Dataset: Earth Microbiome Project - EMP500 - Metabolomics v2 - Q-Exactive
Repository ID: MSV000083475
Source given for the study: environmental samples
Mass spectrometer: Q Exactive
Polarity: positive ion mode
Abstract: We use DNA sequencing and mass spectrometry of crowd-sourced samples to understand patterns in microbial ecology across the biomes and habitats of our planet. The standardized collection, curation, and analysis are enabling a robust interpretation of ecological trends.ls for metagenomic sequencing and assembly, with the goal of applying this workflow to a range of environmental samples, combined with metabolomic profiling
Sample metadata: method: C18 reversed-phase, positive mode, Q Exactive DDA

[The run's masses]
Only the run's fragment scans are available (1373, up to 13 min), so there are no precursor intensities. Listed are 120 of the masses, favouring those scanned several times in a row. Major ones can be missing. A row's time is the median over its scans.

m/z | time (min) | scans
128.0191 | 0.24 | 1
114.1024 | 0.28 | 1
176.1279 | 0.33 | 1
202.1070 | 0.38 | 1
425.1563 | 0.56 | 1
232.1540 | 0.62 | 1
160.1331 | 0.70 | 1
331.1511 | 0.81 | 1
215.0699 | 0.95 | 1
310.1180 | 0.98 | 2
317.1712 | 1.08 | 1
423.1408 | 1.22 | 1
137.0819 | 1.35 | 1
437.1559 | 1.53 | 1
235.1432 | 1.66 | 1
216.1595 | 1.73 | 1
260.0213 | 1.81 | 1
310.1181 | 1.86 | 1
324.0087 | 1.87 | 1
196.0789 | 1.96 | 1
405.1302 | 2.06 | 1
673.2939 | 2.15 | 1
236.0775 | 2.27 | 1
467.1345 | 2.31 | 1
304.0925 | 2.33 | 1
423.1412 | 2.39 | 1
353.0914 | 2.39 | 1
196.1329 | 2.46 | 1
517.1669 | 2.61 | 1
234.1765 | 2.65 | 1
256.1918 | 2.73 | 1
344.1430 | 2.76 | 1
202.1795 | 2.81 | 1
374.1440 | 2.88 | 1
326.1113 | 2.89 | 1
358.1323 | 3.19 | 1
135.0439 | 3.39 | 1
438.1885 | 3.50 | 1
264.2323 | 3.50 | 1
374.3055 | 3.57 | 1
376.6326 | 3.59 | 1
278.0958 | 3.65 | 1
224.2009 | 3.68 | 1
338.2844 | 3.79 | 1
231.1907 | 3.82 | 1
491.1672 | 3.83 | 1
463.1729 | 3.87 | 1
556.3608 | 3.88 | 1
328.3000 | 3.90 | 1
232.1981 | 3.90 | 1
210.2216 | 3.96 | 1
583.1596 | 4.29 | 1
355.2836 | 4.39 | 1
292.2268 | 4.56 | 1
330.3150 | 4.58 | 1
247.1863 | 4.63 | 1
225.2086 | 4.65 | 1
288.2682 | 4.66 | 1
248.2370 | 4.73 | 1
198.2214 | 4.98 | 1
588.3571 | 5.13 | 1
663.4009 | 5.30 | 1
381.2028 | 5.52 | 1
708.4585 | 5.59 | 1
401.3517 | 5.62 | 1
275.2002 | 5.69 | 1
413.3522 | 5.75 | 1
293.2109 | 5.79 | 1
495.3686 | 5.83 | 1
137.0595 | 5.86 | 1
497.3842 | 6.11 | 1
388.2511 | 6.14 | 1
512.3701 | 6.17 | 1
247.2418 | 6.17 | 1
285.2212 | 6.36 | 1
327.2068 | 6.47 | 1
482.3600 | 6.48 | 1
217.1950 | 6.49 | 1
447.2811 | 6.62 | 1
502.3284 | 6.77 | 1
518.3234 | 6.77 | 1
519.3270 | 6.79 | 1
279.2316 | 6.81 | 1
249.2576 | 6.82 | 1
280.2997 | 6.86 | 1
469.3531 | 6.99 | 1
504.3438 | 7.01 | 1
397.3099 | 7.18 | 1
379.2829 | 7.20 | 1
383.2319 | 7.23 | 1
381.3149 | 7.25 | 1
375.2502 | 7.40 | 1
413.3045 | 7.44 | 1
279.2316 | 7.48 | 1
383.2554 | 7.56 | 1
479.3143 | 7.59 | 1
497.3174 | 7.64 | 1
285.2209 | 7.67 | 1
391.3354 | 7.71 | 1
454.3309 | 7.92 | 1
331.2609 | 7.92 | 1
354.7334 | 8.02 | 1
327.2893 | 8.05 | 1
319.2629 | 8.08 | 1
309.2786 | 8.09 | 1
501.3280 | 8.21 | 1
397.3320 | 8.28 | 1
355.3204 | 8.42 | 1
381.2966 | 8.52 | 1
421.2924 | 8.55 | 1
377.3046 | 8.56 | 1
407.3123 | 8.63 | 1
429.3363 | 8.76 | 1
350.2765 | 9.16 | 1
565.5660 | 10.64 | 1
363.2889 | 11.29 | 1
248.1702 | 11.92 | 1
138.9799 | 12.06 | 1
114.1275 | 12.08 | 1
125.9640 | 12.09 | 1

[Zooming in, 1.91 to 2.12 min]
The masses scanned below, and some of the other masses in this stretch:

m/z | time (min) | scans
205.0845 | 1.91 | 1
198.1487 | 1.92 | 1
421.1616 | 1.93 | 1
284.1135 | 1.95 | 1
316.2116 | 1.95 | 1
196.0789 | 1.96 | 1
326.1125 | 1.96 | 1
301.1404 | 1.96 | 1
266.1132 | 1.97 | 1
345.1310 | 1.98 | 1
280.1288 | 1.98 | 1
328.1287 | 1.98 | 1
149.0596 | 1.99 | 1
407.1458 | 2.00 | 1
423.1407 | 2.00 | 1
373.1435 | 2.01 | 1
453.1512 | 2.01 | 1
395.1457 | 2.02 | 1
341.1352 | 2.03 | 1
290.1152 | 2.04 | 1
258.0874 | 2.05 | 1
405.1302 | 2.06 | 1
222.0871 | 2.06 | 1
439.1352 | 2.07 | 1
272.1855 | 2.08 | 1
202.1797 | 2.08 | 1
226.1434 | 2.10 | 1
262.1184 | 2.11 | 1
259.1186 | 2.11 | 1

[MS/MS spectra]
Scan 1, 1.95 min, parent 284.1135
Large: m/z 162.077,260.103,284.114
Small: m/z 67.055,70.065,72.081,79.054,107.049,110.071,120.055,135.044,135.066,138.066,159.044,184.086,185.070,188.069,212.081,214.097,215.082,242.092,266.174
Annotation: Low-mass fragments fit 162.077 C7H8N5+, 135.066 C6H7N4+, 120.055 C6H6N3+, 110.071 C5H8N3+, 70.065 C4H8N+.

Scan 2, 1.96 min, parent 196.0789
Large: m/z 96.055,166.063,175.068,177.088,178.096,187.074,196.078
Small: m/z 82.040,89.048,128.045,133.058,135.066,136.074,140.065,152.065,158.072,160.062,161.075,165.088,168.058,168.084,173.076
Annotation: Best ion formula, uncertain: C10H14NOS+. A better scan would help confirm this. Much of the strong signal is not assigned to this ion.

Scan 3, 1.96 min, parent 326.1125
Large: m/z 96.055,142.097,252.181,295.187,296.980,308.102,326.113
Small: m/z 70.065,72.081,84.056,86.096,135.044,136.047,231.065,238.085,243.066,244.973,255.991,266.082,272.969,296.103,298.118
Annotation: Precursor loses H2O to 308.102. Low-mass fragments fit 142.097 C6H12N3O+, 96.055 C4H6N3+, 86.096 C5H12N+, 84.056 C3H6N3+, 72.081 C4H10N+, 70.065 C4H8N+.

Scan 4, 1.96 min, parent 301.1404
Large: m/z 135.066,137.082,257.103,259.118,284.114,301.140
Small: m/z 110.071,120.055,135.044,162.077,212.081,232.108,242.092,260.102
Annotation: Best ion formula, uncertain: C14H17N6O2+. Confidence 0.66.
Peak assignments: 120.055: C6H6N3+; 135.044: C8H7O2+; 135.066: C6H7N4+; 137.082: C6H9N4+; 162.077: C7H8N5+; 242.092: C13H12N3O2+; 257.103: C13H13N4O2+; 259.118: C13H15N4O2+; 284.114: C14H14N5O2+; 301.140: C14H17N6O2+ (precursor)

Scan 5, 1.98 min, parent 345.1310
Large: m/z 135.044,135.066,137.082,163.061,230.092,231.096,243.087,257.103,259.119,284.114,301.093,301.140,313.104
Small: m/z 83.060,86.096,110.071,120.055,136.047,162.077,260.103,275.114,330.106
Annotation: Precursor loses CH4O to 313.104, CO2 to 301.140. Low-mass fragments fit 162.077 C7H8N5+, 137.082 C6H9N4+, 135.066 C6H7N4+, 120.055 C6H6N3+, 110.071 C5H8N3+, 86.096 C5H12N+, 83.060 C4H7N2+. Formula candidates: C15H17N6O4+ 0.33.

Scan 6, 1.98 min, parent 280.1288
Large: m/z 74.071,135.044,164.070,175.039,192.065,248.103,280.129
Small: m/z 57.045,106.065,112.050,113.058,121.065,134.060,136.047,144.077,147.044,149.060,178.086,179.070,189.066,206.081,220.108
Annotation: C13H18N3O4+; most likely C13H17N3O4 as [M+H]+. No structure assigned. Confidence 0.75.
Peak assignments: 57.045: C2H5N2+; 106.065: C7H8N+; 112.050: C4H6N3O+; 134.060: C8H8NO+; 135.044: C8H7O2+; 147.044: C9H7O2+; 149.060: C9H9O2+; 164.070: C9H10NO2+; 175.039: C10H7O3+; 179.070: C10H11O3+; 192.065: C10H10NO3+; 206.081: C11H12NO3+; 248.103: C12H14N3O3+; 280.129: C13H18N3O4+ (precursor)

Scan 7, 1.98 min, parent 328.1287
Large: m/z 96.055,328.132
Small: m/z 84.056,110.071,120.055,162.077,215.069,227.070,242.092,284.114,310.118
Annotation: Best ion formula, uncertain: C17H18N3O4+. Confidence 0.53.
Peak assignments: 96.055: C4H6N3+; 227.070: C14H11O3+; 310.118: C17H16N3O3+; 328.132: C17H18N3O4+ (precursor)

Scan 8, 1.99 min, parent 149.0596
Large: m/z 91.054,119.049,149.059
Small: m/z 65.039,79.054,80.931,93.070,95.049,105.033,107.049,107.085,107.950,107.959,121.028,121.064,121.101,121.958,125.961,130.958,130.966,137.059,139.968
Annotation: Composition C9H9O2+; not identified further. Confidence 1.00.
Peak assignments: 65.039: C5H5+; 91.054: C7H7+; 105.033: C7H5O+; 119.049: C8H7O+; 121.028: C7H5O2+; 149.059: C9H9O2+ (precursor)

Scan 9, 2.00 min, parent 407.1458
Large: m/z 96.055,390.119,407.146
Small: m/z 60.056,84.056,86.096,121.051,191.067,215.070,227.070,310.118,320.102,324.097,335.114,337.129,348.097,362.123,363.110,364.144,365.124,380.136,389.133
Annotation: Precursor loses NH3 to 390.119. Formula candidates: C20H19N6O4+ 0.71. If right, neutral C20H18N6O4, [M+H]+. Assuming C20H19N6O4+: fragments: 390.119 C20H16N5O4+, 365.124 C19H17N4O4+, 337.129 C18H17N4O3+, 335.114 C18H15N4O3+, 310.118 C17H16N3O3+, 227.070 C14H11O3+, 215.070 C13H11O3+, 121.051 C5H5N4+, 96.055 C4H6N3+, 84.056 C3H6N3+.

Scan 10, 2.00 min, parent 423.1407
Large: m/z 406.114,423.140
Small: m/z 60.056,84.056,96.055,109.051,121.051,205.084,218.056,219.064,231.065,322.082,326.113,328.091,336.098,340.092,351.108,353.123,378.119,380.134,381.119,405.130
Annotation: Best ion formula, uncertain: C20H19N6O5+. Confidence 0.51.
Peak assignments: 84.056: C3H6N3+; 96.055: C4H6N3+; 121.051: C5H5N4+; 218.056: C10H8N3O3+; 231.065: C13H11O4+; 322.082: C17H12N3O4+; 326.113: C17H16N3O4+; 336.098: C18H14N3O4+; 340.092: C17H14N3O5+; 351.108: C18H15N4O4+; 353.123: C18H17N4O4+; 378.119: C19H16N5O4+; 381.119: C19H17N4O5+; 405.130: C20H17N6O4+; 406.114: C20H16N5O5+; 423.140: C20H19N6O5+ (precursor)

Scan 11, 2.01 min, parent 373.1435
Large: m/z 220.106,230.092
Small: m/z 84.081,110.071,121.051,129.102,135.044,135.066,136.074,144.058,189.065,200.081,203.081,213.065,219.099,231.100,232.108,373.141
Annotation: Low-mass fragments fit 110.071 C5H8N3+. Formula candidates: C17H21N6O2S+ 0.23.

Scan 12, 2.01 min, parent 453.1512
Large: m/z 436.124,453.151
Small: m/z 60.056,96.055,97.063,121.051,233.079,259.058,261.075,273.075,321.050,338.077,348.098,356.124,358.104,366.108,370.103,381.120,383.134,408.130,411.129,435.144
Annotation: Formula only (level 4): C21H20N6O6, [M+H]+.
Peak assignments: 96.055: C4H6N3+; 121.051: C5H5N4+; 261.075: C14H13O5+; 273.075: C15H13O5+; 321.050: C17H9N2O5+; 338.077: C17H12N3O5+; 348.098: C19H14N3O4+; 356.124: C18H18N3O5+; 358.104: C17H16N3O6+; 366.108: C19H16N3O5+; 370.103: C18H16N3O6+; 381.120: C19H17N4O5+; 383.134: C19H19N4O5+; 408.130: C20H18N5O5+; 411.129: C20H19N4O6+; 436.124: C21H18N5O6+; 453.151: C21H21N6O6+ (precursor)

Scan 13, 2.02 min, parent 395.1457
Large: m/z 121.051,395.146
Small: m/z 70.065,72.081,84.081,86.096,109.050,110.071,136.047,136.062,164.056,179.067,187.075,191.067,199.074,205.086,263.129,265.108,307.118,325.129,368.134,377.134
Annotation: Precursor loses H2O to 377.134. Formula candidates: C19H19N6O4+ 0.65. If right, neutral C19H18N6O4, [M+H]+. Assuming C19H19N6O4+: peaks explained: 377.134 C19H17N6O3+, 368.134 C18H18N5O4+, 325.129 C17H17N4O3+, 307.118 C17H15N4O2+, 265.108 C15H13N4O+, 263.129 C16H15N4+, 205.086 C12H13O3+, 199.074 C13H11O2+, 191.067 C7H7N6O+, 187.075 C12H11O2+, 179.067 C6H7N6O+, 164.056 C6H6N5O+, 136.062 C5H6N5+, 121.051 C5H5N4+, 110.071 C5H8N3+, 86.096 C5H12N+, 84.081 C5H10N+, 72.081 C4H10N+, 70.065 C4H8N+.

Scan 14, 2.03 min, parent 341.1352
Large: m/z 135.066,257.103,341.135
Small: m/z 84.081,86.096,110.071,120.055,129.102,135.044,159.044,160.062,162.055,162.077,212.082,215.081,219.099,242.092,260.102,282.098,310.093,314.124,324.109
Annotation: C16H17N6O3+; most likely C16H16N6O3 as [M+H]+. No structure assigned. Confidence 0.96. Likely class: Carboxylic acids and derivatives.
Peak assignments: 84.081: C5H10N+; 120.055: C6H6N3+; 135.044: C8H7O2+; 135.066: C6H7N4+; 159.044: C10H7O2+; 160.062: C7H6N5+; 219.099: C9H11N6O+; 242.092: C13H12N3O2+; 257.103: C13H13N4O2+; 260.102: C13H14N3O3+; 282.098: C14H12N5O2+; 310.093: C15H12N5O3+; 314.124: C15H16N5O3+; 324.109: C16H14N5O3+; 341.135: C16H17N6O3+ (precursor)
Candidates for C16H16N6O3 [M+H]+, with the chance of each: clathridimine, CN1C(=N)NC(=Nc2nc(Cc3ccc4c(c3)OCO4)cn2C)C1=O: 0.45; other: 0.55

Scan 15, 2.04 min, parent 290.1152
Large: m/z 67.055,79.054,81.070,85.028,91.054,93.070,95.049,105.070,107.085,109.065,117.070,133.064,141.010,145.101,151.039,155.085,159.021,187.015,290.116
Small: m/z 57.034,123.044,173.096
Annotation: Low-mass fragments fit 155.085 C12H11+, 145.101 C11H13+, 123.044 C7H7O2+, 117.070 C9H9+, 109.065 C7H9O+, 107.085 C8H11+, 105.070 C8H9+, 95.049 C6H7O+, 93.070 C7H9+, 91.054 C7H7+, 85.028 C4H5O2+, 81.070 C6H9+, 79.054 C6H7+, 67.055 C5H7+, 57.034 C3H5O+. Formula candidates: C12H21NO5P+ 0.38; C13H21ClNO4+ 0.10.

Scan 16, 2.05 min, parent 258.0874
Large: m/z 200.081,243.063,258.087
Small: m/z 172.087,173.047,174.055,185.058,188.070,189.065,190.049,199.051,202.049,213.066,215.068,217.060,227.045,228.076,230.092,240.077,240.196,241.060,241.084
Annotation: C13H12N3O3+; most likely C13H11N3O3 as [M+H]+. No structure assigned. Confidence 0.88.
Peak assignments: 174.055: C10H8NO2+; 188.070: C11H10NO2+; 189.065: C10H9N2O2+; 200.081: C11H10N3O+; 228.076: C12H10N3O2+; 230.092: C12H12N3O2+; 243.063: C12H9N3O3+•; 258.087: C13H12N3O3+ (precursor)

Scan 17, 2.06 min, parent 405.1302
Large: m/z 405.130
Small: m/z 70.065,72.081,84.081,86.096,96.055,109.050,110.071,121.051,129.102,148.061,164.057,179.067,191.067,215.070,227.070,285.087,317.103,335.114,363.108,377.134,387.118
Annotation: Precursor loses H2O to 387.118. Formula candidates: C20H17N6O4+ 0.67. If right, neutral C20H16N6O4, [M+H]+. Assuming C20H17N6O4+: fragment formulas: 363.108 C19H15N4O4+, 335.114 C18H15N4O3+, 317.103 C18H13N4O2+, 285.087 C15H13N2O4+, 227.070 C14H11O3+, 215.070 C13H11O3+, 191.067 C7H7N6O+, 179.067 C6H7N6O+, 164.057 C6H6N5O+, 121.051 C5H5N4+, 110.071 C5H8N3+, 109.050 C4H5N4+, 96.055 C4H6N3+, 70.065 C4H8N+.

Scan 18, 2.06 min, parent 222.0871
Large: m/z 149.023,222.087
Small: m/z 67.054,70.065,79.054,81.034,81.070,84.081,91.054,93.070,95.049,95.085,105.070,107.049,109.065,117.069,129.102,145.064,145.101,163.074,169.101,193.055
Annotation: Best ion formula, uncertain: C10H12N3O3+. Confidence 0.53.
Peak assignments: 67.054: C5H7+; 70.065: C4H8N+; 79.054: C6H7+; 81.034: C5H5O+; 81.070: C6H9+; 91.054: C7H7+; 93.070: C7H9+; 95.049: C6H7O+; 95.085: C7H11+; 105.070: C8H9+; 107.049: C7H7O+; 109.065: C7H9O+; 117.069: C9H9+; 149.023: C8H5O3+; 163.074: C8H9N3O+•; 222.087: C10H12N3O3+ (precursor)

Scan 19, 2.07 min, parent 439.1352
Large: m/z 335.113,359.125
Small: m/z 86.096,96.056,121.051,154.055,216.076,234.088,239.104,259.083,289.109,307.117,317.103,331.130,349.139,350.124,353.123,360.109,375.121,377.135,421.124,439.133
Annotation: Precursor loses H2O to 421.124. Low-mass fragments fit 96.056 C4H6N3+. Formula candidates: C20H19N6O6+ 0.20.

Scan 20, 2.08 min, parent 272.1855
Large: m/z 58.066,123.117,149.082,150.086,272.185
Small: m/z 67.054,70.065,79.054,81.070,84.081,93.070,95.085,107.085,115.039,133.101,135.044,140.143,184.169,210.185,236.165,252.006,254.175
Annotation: C14H26NO4+; most likely C14H25NO4 as [M+H]+. No structure assigned. Confidence 0.82.
Peak assignments: 58.066: C3H8N+; 67.054: C5H7+; 70.065: C4H8N+; 79.054: C6H7+; 81.070: C6H9+; 84.081: C5H10N+; 93.070: C7H9+; 95.085: C7H11+; 107.085: C8H11+; 115.039: C5H7O3+; 123.117: C9H15+; 133.101: C10H13+; 135.044: C8H7O2+; 140.143: C9H18N+; 210.185: C13H24NO+; 236.165: C14H22NO2+; 254.175: C14H24NO3+; 272.185: C14H26NO4+ (precursor)
Candidates for C14H25NO4 [M+H]+, with the chance of each: CC1(C)CC(OC(=O)CCCC(=O)O)CC(C)(C)N1: 0.36; CC(CC(=O)OC1CC(C)(C)NC(C)(C)C1)C(=O)O: 0.05; COC(=O)CCC(=O)OC1CC(C)(C)NC(C)(C)C1: 0.05; other: 0.54

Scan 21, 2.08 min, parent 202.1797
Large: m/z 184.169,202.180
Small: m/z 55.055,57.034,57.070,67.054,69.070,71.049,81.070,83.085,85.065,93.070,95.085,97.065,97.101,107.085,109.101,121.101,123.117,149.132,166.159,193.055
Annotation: C11H24NO2+; most likely C11H23NO2 as [M+H]+. No structure assigned. Confidence 0.74.
Peak assignments: 55.055: C4H7+; 57.034: C3H5O+; 57.070: C4H9+; 67.054: C5H7+; 69.070: C5H9+; 71.049: C4H7O+; 81.070: C6H9+; 83.085: C6H11+; 85.065: C5H9O+; 93.070: C7H9+; 95.085: C7H11+; 97.065: C6H9O+; 97.101: C7H13+; 107.085: C8H11+; 109.101: C8H13+; 123.117: C9H15+; 149.132: C11H17+; 166.159: C11H20N+; 184.169: C11H22NO+; 202.180: C11H24NO2+ (precursor)

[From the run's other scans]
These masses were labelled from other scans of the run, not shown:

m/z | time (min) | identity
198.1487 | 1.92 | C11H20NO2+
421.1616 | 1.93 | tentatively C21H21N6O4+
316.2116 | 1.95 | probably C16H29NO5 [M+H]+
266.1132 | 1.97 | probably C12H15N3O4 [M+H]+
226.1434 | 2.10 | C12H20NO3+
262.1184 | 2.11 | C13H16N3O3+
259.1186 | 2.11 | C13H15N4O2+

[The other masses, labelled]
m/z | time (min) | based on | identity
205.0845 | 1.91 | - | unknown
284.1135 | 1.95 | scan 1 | unknown
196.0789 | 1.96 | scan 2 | tentatively C10H14NOS+ (the spectrum may be mixed)
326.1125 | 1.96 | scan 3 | unknown
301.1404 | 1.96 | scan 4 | tentatively C14H17N6O2+
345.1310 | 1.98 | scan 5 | unknown
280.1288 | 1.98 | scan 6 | probably C13H17N3O4 [M+H]+
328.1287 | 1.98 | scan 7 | tentatively C17H18N3O4+
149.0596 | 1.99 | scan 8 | C9H9O2+
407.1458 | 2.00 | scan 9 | unknown
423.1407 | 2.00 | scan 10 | tentatively C20H19N6O5+
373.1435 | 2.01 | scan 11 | unknown
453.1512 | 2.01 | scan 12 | probably C21H20N6O6 [M+H]+
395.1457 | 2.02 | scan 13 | unknown
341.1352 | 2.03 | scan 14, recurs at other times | probably C16H16N6O3 [M+H]+ (perhaps background, or a peak's tail)
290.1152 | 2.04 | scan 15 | unknown
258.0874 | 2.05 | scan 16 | probably C13H11N3O3 [M+H]+
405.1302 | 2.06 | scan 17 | unknown
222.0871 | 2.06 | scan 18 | tentatively C10H12N3O3+
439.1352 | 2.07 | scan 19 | unknown
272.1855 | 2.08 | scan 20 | probably C14H25NO4 [M+H]+
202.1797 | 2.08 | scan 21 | probably C11H23NO2 [M+H]+